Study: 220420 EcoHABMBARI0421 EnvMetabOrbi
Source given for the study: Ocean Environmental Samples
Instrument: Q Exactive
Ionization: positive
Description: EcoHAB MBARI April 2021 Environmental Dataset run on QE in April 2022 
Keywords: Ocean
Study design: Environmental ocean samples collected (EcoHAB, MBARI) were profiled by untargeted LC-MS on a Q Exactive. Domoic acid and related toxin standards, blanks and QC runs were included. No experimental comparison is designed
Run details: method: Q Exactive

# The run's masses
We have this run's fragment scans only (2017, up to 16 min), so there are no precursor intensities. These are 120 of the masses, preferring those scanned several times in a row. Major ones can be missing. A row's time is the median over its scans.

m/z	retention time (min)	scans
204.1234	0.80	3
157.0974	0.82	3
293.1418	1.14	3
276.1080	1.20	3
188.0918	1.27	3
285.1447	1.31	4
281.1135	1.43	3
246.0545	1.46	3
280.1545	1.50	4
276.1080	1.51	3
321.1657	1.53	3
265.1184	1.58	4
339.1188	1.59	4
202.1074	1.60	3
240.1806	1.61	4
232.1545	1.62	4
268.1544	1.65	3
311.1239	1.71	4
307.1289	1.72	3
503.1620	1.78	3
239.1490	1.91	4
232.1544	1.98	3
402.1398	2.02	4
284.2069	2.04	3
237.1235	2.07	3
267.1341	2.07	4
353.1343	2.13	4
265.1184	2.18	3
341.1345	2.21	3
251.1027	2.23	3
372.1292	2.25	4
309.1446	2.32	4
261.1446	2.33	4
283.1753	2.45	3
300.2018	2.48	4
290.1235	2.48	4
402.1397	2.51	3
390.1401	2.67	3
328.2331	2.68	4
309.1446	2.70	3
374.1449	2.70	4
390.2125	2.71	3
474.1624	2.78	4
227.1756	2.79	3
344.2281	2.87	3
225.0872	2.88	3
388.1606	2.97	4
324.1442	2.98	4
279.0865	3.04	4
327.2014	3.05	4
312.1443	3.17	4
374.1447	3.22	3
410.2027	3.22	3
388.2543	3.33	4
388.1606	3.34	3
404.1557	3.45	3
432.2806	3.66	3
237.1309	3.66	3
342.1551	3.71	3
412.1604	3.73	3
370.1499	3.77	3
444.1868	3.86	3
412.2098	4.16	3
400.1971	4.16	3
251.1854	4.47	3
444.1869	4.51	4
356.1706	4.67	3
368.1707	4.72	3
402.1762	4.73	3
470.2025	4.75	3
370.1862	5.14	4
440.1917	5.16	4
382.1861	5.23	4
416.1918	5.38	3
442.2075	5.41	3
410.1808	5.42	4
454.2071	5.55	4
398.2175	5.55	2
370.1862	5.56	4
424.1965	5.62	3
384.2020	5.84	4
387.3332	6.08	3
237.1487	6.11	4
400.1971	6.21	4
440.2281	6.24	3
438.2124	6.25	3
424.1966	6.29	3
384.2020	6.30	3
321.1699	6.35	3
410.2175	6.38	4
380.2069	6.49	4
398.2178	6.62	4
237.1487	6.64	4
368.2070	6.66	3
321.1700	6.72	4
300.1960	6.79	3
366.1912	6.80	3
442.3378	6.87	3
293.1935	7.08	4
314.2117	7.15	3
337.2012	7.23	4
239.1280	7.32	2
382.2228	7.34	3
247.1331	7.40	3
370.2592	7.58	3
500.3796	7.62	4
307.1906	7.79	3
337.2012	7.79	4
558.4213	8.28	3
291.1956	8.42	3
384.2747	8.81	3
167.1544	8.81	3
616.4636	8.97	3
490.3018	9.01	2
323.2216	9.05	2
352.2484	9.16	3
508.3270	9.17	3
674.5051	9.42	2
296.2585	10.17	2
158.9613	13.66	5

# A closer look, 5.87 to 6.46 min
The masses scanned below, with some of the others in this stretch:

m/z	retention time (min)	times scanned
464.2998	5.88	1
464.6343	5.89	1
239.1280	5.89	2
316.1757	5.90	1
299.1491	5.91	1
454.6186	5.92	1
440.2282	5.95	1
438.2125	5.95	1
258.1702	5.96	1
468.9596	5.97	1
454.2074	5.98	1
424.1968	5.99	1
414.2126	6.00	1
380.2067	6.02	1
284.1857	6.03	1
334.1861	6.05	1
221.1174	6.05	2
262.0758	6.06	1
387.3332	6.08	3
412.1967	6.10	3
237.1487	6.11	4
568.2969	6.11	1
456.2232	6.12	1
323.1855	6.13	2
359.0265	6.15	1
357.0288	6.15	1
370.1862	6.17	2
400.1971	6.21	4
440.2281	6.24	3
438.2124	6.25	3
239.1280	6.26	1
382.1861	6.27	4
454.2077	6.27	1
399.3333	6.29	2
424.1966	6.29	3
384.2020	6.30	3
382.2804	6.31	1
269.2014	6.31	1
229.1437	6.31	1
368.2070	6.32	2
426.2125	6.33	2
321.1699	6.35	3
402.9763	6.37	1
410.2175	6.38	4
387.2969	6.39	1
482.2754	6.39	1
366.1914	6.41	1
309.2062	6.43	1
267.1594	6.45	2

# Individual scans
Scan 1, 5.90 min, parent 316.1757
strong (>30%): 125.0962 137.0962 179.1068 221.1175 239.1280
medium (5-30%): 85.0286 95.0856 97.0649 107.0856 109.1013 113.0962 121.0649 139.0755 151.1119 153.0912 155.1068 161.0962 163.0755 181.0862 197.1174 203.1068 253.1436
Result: The ion is C15H26NO6+.
Fragment ions: 253.1436 C14H21O4+ (loss of CH5NO2); 239.1280 C13H19O4+ (loss of C2H7NO2); 221.1175 C13H17O3+; 203.1068 C13H15O2+; 197.1174 C11H17O3+; 181.0862 C10H13O3+; 179.1068 C11H15O2+; 163.0755 C10H11O2+; 161.0962 C11H13O+; 155.1068 C9H15O2+; 153.0912 C9H13O2+; 151.1119 C10H15O+; 139.0755 C8H11O2+; 137.0962 C9H13O+; 125.0962 C8H13O+; 121.0649 C8H9O+; 113.0962 C7H13O+; 109.1013 C8H13+; 107.0856 C8H11+; 97.0649 C6H9O+; 95.0856 C7H11+; 85.0286 C4H5O2+

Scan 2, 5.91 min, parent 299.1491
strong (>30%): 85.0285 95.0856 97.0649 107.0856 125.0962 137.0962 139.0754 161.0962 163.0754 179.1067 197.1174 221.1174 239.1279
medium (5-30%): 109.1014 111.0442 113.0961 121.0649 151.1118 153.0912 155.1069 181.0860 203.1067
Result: Likely formula C15H22O6 ([M+H]+, ion C15H23O6+).
Fragment ions: 239.1279 C13H19O4+ (loss of C2H4O2); 221.1174 C13H17O3+ (loss of C2H6O3); 203.1067 C13H15O2+; 197.1174 C11H17O3+; 181.0860 C10H13O3+; 179.1067 C11H15O2+; 163.0754 C10H11O2+; 161.0962 C11H13O+; 155.1069 C9H15O2+; 153.0912 C9H13O2+; 151.1118 C10H15O+; 139.0754 C8H11O2+; 137.0962 C9H13O+; 125.0962 C8H13O+; 121.0649 C8H9O+; 113.0961 C7H13O+; 111.0442 C6H7O2+; 109.1014 C8H13+; 107.0856 C8H11+; 97.0649 C6H9O+; 95.0856 C7H11+; 85.0285 C4H5O2+

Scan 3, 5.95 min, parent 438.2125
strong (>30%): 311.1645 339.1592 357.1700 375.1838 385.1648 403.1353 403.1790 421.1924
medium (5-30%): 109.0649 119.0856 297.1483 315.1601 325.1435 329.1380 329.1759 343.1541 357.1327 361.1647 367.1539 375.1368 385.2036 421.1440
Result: Likely formula C22H28O8 ([M+NH4]+, ion C22H32NO8+).
Fragment ions: 385.1648 C22H25O6+ (loss of 2 H2O + NH3); 367.1539 C22H23O5+; 361.1647 C20H25O6+ (loss of C2H7NO2); 357.1700 C21H25O5+; 357.1327 C20H21O6+; 343.1541 C20H23O5+; 339.1592 C21H23O4+; 329.1759 C20H25O4+; 329.1380 C19H21O5+; 325.1435 C20H21O4+; 315.1601 C19H23O4+; 311.1645 C20H23O3+; 297.1483 C19H21O3+; 119.0856 C9H11+; 109.0649 C7H9O+

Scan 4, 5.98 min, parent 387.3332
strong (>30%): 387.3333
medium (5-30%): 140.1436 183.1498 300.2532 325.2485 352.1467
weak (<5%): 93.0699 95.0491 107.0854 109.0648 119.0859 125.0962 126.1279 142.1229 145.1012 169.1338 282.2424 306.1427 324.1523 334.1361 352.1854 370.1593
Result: Tentative formulas, best first: C20H43N4O3+, score 0.13. Fragments with one fitting formula: 169.1338 C9H17N2O+, 145.1012 C11H13+, 142.1229 C8H16NO+, 140.1436 C9H18N+, 126.1279 C8H16N+, 125.0962 C8H13O+, 119.0859 C9H11+, 109.0648 C7H9O+, 107.0854 C8H11+, 95.0491 C6H7O+, 93.0699 C7H9+.

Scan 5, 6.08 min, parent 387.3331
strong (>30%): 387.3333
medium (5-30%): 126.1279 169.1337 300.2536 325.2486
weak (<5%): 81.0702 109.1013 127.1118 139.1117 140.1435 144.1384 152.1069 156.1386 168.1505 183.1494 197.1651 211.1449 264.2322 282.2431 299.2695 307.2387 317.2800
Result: Tentative formulas, best first: C20H43N4O3+, score 0.86. The first would be C20H42N4O3 as [M+H]+. If C20H43N4O3+: assigned product ions: 317.2800 C17H37N2O3+, 300.2536 C17H34NO3+, 299.2695 C17H35N2O2+, 282.2431 C17H32NO2+, 264.2322 C17H30NO+, 211.1449 C11H19N2O2+, 197.1651 C11H21N2O+, 183.1494 C10H19N2O+, 169.1337 C9H17N2O+, 168.1505 C9H18N3+, 156.1386 C9H18NO+, 152.1069 C9H14NO+, 144.1384 C8H18NO+, 140.1435 C9H18N+, 139.1117 C9H15O+, 127.1118 C8H15O+, 126.1279 C8H16N+, 109.1013 C8H13+, 81.0702 C6H9+.

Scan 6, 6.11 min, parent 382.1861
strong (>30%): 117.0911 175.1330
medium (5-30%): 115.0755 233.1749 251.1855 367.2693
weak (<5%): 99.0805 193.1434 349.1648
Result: Likely formula C19H24O7 ([M+NH4]+, ion C19H28NO7+). A better scan would help confirm this.
Fragment ions: 175.1330 C9H19O3+; 117.0911 C6H13O2+; 115.0755 C6H11O2+

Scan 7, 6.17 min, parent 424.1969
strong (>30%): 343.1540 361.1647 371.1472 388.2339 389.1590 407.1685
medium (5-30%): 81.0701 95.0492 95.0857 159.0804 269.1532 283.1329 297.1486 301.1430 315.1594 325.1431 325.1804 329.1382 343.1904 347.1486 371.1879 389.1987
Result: Neutral losses: H2O + NH3 to 389.1590. Fragments with one fitting formula: 95.0857 C7H11+, 95.0492 C6H7O+, 81.0701 C6H9+.

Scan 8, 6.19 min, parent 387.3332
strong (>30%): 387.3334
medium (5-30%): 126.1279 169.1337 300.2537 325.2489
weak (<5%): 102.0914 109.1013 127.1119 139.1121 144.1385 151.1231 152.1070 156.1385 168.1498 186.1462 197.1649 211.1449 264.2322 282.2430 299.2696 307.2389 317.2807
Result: Tentative formulas, best first: C20H43N4O3+, score 0.89. The first would be C20H42N4O3 as [M+H]+. If C20H43N4O3+: assigned ions: 317.2807 C17H37N2O3+, 300.2537 C17H34NO3+, 299.2696 C17H35N2O2+, 282.2430 C17H32NO2+, 264.2322 C17H30NO+, 211.1449 C11H19N2O2+, 197.1649 C11H21N2O+, 169.1337 C9H17N2O+, 168.1498 C9H18N3+, 156.1385 C9H18NO+, 152.1070 C9H14NO+, 151.1231 C9H15N2+, 144.1385 C8H18NO+, 139.1121 C9H15O+, 127.1119 C8H15O+, 126.1279 C8H16N+, 109.1013 C8H13+, 102.0914 C5H12NO+.

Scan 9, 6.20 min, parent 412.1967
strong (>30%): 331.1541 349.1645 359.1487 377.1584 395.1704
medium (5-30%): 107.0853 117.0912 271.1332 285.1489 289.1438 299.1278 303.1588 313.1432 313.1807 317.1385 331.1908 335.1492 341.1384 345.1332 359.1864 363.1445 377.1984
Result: Likely formula C20H26O8 ([M+NH4]+, ion C20H30NO8+).
Fragment ions: 395.1704 C20H27O8+ (loss of NH3); 363.1445 C19H23O7+; 359.1487 C20H23O6+ (loss of 2 H2O + NH3); 349.1645 C19H25O6+ (loss of CH5NO2); 345.1332 C19H21O6+; 341.1384 C20H21O5+; 335.1492 C18H23O6+ (loss of C2H7NO2); 331.1541 C19H23O5+; 317.1385 C18H21O5+; 313.1432 C19H21O4+; 303.1588 C18H23O4+; 299.1278 C18H19O4+; 289.1438 C17H21O4+; 285.1489 C18H21O3+; 271.1332 C17H19O3+; 117.0912 C6H13O2+; 107.0853 C8H11+

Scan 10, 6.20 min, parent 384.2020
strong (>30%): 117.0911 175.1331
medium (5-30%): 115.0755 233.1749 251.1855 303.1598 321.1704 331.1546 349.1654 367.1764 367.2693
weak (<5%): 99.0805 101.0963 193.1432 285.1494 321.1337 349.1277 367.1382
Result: Likely formula C19H26O7 ([M+NH4]+, ion C19H30NO7+).
Fragment ions: 367.1764 C19H27O7+ (loss of NH3); 349.1654 C19H25O6+ (loss of H2O + NH3); 331.1546 C19H23O5+ (loss of 2 H2O + NH3); 321.1704 C18H25O5+ (loss of CH5NO2); 303.1598 C18H23O4+; 233.1749 C12H25O4+; 175.1331 C9H19O3+; 117.0911 C6H13O2+; 115.0755 C6H11O2+; 99.0805 C6H11O+

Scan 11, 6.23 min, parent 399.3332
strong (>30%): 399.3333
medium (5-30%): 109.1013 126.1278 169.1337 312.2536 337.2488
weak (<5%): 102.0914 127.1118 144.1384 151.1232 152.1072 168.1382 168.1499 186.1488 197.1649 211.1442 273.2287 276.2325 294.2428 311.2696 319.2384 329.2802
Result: Tentative composition C21H43N4O3+.
Fragment ions: 399.3333 precursor; 329.2802 C18H37N2O3+ (loss of C3H6N2); 312.2536 C18H34NO3+ (loss of C3H9N3); 311.2696 C18H35N2O2+ (loss of C3H8N2O); 294.2428 C18H32NO2+; 276.2325 C18H30NO+; 273.2287 C13H29N4O2+; 211.1442 C11H19N2O2+; 197.1649 C11H21N2O+; 186.1488 C10H20NO2+; 169.1337 C9H17N2O+; 168.1499 C9H18N3+; 168.1382 C10H18NO+; 152.1072 C9H14NO+; 151.1232 C9H15N2+; 144.1384 C8H18NO+; 127.1118 C8H15O+; 126.1278 C8H16N+; 109.1013 C8H13+; 102.0914 C5H12NO+

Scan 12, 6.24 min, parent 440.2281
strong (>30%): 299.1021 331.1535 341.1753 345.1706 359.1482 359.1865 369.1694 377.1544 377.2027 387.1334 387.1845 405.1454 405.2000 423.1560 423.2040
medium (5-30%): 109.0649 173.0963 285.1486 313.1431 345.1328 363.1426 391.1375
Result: The ion is C22H34NO8+. A better scan would help confirm this.
Fragment ions: 369.1694 C22H25O5+; 359.1865 C21H27O5+; 359.1482 C20H23O6+; 345.1706 C20H25O5+; 345.1328 C19H21O6+; 341.1753 C21H25O4+; 331.1535 C19H23O5+; 313.1431 C19H21O4+; 173.0963 C12H13O+; 109.0649 C7H9O+

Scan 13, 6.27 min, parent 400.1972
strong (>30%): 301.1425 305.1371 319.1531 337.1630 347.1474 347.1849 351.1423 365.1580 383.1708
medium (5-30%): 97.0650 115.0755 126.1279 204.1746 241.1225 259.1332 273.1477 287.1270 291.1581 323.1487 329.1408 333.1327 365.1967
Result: The ion is C19H30NO8+.

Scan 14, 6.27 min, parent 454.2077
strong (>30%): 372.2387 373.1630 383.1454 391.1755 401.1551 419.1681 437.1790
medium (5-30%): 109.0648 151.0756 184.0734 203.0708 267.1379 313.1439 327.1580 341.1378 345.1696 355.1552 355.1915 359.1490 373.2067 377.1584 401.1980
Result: Tentative composition C22H32NO9+.
Fragment ions: 391.1755 C21H27O7+ (loss of CH5NO2); 359.1490 C20H23O6+; 355.1552 C21H23O5+; 345.1696 C20H25O5+; 341.1378 C20H21O5+; 313.1439 C19H21O4+; 203.0708 C12H11O3+; 151.0756 C9H11O2+; 109.0648 C7H9O+

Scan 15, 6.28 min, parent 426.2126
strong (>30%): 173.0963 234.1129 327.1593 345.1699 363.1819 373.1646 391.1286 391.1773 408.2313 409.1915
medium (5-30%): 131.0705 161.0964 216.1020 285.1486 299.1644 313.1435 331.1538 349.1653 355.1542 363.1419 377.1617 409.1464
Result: Fragments with one fitting formula: 131.0705 C6H11O3+.

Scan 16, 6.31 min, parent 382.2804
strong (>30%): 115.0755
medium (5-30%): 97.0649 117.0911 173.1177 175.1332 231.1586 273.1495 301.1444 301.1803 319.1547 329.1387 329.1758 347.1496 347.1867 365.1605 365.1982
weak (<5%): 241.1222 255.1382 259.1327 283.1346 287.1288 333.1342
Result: Likely formula C18H36O7 ([M+NH4]+, ion C18H40NO7+).
Fragment ions: 175.1332 C9H19O3+; 173.1177 C9H17O3+; 117.0911 C6H13O2+; 115.0755 C6H11O2+; 97.0649 C6H9O+

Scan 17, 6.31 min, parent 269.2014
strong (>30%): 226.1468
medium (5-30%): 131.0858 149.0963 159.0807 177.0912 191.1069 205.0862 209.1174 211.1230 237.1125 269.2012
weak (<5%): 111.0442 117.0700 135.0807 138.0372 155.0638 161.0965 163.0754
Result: Likely formula C18H24N2 ([M+H]+, ion C18H25N2+).
Candidates for C18H24N2 [M+H]+, with the chance of each: N-propan-2-yl-4-[4-(propan-2-ylamino)phenyl]aniline, CC(C)Nc1ccc(-c2ccc(NC(C)C)cc2)cc1 (0.47); 1-N-phenyl-4-N,4-N-di(propan-2-yl)benzene-1,4-diamine, CC(C)N(c1ccc(Nc2ccccc2)cc1)C(C)C (0.07); 4-N-phenyl-1-N,4-N-di(propan-2-yl)benzene-1,4-diamine, CC(C)Nc1ccc(N(c2ccccc2)C(C)C)cc1 (0.03); other (0.43)
Fragment ions: 269.2012 precursor; 226.1468 C15H18N2+•; 211.1230 C14H15N2+ (loss of C4H10); 131.0858 C10H11+

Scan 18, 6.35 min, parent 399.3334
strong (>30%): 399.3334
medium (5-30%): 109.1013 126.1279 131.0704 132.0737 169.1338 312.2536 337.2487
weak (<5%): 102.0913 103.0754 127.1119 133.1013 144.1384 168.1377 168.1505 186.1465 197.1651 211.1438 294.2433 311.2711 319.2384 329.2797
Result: Tentative composition C21H43N4O3+.
Fragment ions: 399.3334 precursor; 329.2797 C18H37N2O3+ (loss of C3H6N2); 312.2536 C18H34NO3+ (loss of C3H9N3); 294.2433 C18H32NO2+; 211.1438 C11H19N2O2+; 197.1651 C11H21N2O+; 169.1338 C9H17N2O+; 168.1505 C9H18N3+; 168.1377 C10H18NO+; 144.1384 C8H18NO+; 133.1013 C10H13+; 131.0704 C6H11O3+; 127.1119 C8H15O+; 126.1279 C8H16N+; 109.1013 C8H13+; 103.0754 C5H11O2+; 102.0913 C5H12NO+

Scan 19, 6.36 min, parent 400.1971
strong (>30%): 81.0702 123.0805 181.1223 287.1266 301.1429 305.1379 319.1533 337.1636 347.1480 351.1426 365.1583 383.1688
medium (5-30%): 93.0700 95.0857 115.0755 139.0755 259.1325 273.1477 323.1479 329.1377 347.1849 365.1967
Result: Likely formula C19H26O8 ([M+NH4]+, ion C19H30NO8+).
Fragment ions: 329.1377 C19H21O5+; 305.1379 C17H21O5+; 301.1429 C18H21O4+; 259.1325 C16H19O3+; 181.1223 C11H17O2+; 139.0755 C8H11O2+; 123.0805 C8H11O+; 115.0755 C6H11O2+; 95.0857 C7H11+; 93.0700 C7H9+; 81.0702 C6H9+

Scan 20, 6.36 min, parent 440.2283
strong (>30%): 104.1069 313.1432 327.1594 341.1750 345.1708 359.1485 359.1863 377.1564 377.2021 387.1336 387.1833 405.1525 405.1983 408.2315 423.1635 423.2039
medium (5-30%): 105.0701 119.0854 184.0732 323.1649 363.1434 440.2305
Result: The ion is C22H34NO8+.
Fragment ions: 440.2305 precursor; 363.1434 C19H23O7+; 359.1863 C21H27O5+; 359.1485 C20H23O6+; 345.1708 C20H25O5+; 341.1750 C21H25O4+; 327.1594 C20H23O4+; 323.1649 C21H23O3+; 313.1432 C19H21O4+; 119.0854 C9H11+; 105.0701 C8H9+

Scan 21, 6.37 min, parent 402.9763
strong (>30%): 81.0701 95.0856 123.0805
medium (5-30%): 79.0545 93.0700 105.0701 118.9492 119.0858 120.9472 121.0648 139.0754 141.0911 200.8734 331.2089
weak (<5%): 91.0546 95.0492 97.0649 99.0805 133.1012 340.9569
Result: Fragments with one fitting formula: 141.0911 C8H13O2+, 139.0754 C8H11O2+, 123.0805 C8H11O+, 121.0648 C8H9O+, 119.0858 C9H11+, 105.0701 C8H9+, 95.0856 C7H11+, 93.0700 C7H9+, 81.0701 C6H9+, 79.0545 C6H7+.

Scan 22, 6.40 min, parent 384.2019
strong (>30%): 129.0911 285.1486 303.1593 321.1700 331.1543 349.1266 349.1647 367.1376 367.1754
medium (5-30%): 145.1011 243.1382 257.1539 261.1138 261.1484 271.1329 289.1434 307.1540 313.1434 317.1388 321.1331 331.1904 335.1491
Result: Likely formula C19H26O7 ([M+NH4]+, ion C19H30NO7+).
Fragment ions: 367.1754 C19H27O7+ (loss of NH3); 349.1647 C19H25O6+ (loss of H2O + NH3); 335.1491 C18H23O6+; 331.1543 C19H23O5+ (loss of 2 H2O + NH3); 321.1700 C18H25O5+ (loss of CH5NO2); 321.1331 C17H21O6+; 317.1388 C18H21O5+; 313.1434 C19H21O4+; 307.1540 C17H23O5+ (loss of C2H7NO2); 303.1593 C18H23O4+; 289.1434 C17H21O4+; 285.1486 C18H21O3+; 271.1329 C17H19O3+; 261.1484 C16H21O3+; 257.1539 C17H21O2+; 243.1382 C16H19O2+; 145.1011 C11H13+; 129.0911 C7H13O2+

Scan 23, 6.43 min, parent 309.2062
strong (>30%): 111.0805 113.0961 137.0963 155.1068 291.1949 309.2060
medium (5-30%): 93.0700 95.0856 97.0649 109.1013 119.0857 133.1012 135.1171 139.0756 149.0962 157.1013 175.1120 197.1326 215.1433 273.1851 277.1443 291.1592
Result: The ion is C18H29O4+.
Fragment ions: 309.2060 precursor; 291.1949 C18H27O3+ (loss of H2O); 273.1851 C18H25O2+ (loss of 2 H2O); 215.1433 C15H19O+; 197.1326 C15H17+; 175.1120 C12H15O+; 157.1013 C12H13+; 155.1068 C9H15O2+; 149.0962 C10H13O+; 139.0756 C8H11O2+; 137.0963 C9H13O+; 135.1171 C10H15+; 133.1012 C10H13+; 119.0857 C9H11+; 113.0961 C7H13O+; 111.0805 C7H11O+; 109.1013 C8H13+; 97.0649 C6H9O+; 95.0856 C7H11+; 93.0700 C7H9+

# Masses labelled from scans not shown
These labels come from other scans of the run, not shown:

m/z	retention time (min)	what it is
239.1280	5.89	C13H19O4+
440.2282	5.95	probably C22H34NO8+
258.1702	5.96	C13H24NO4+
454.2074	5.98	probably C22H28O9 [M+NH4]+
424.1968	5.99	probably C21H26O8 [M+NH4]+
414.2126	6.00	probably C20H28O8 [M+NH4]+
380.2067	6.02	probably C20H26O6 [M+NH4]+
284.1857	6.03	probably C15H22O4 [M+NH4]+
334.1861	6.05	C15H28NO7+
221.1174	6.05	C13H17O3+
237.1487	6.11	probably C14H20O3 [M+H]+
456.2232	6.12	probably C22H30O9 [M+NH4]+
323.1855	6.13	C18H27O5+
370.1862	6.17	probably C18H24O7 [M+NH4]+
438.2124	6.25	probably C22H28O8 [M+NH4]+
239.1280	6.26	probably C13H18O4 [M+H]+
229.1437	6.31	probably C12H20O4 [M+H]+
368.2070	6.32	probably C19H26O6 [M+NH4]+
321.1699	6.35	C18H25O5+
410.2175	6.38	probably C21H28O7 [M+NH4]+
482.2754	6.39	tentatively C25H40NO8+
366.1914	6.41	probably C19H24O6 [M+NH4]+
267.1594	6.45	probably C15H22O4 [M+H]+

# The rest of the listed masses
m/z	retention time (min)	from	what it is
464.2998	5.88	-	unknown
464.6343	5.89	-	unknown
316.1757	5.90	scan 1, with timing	probably [M+NH4]+ of the molecule that gives 299.1491 (C15H22O6)
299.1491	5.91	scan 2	probably C15H22O6 [M+H]+
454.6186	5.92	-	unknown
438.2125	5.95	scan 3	probably C22H28O8 [M+NH4]+
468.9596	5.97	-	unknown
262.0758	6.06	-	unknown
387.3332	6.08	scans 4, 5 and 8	unknown
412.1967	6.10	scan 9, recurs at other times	probably C20H26O8 [M+NH4]+ (perhaps background, or a peak's tail)
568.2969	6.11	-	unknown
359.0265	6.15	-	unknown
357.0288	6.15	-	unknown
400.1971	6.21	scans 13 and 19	probably C19H26O8 [M+NH4]+
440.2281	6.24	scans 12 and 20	probably C22H34NO8+
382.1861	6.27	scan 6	probably C19H24O7 [M+NH4]+
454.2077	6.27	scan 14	tentatively C22H32NO9+
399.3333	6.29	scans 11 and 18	tentatively C21H43N4O3+
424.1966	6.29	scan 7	unknown
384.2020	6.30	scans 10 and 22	probably C19H26O7 [M+NH4]+
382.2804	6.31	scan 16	probably C18H36O7 [M+NH4]+
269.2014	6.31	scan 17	probably C18H24N2 [M+H]+
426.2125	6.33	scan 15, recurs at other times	unknown (perhaps background, or a peak's tail)
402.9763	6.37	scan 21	unknown
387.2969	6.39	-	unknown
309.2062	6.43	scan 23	C18H29O4+

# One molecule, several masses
- At 5.91 min, 2 masses probably come from one molecule, C15H22O6: 299.1491 [M+H]+ and 316.1757 [M+NH4]+.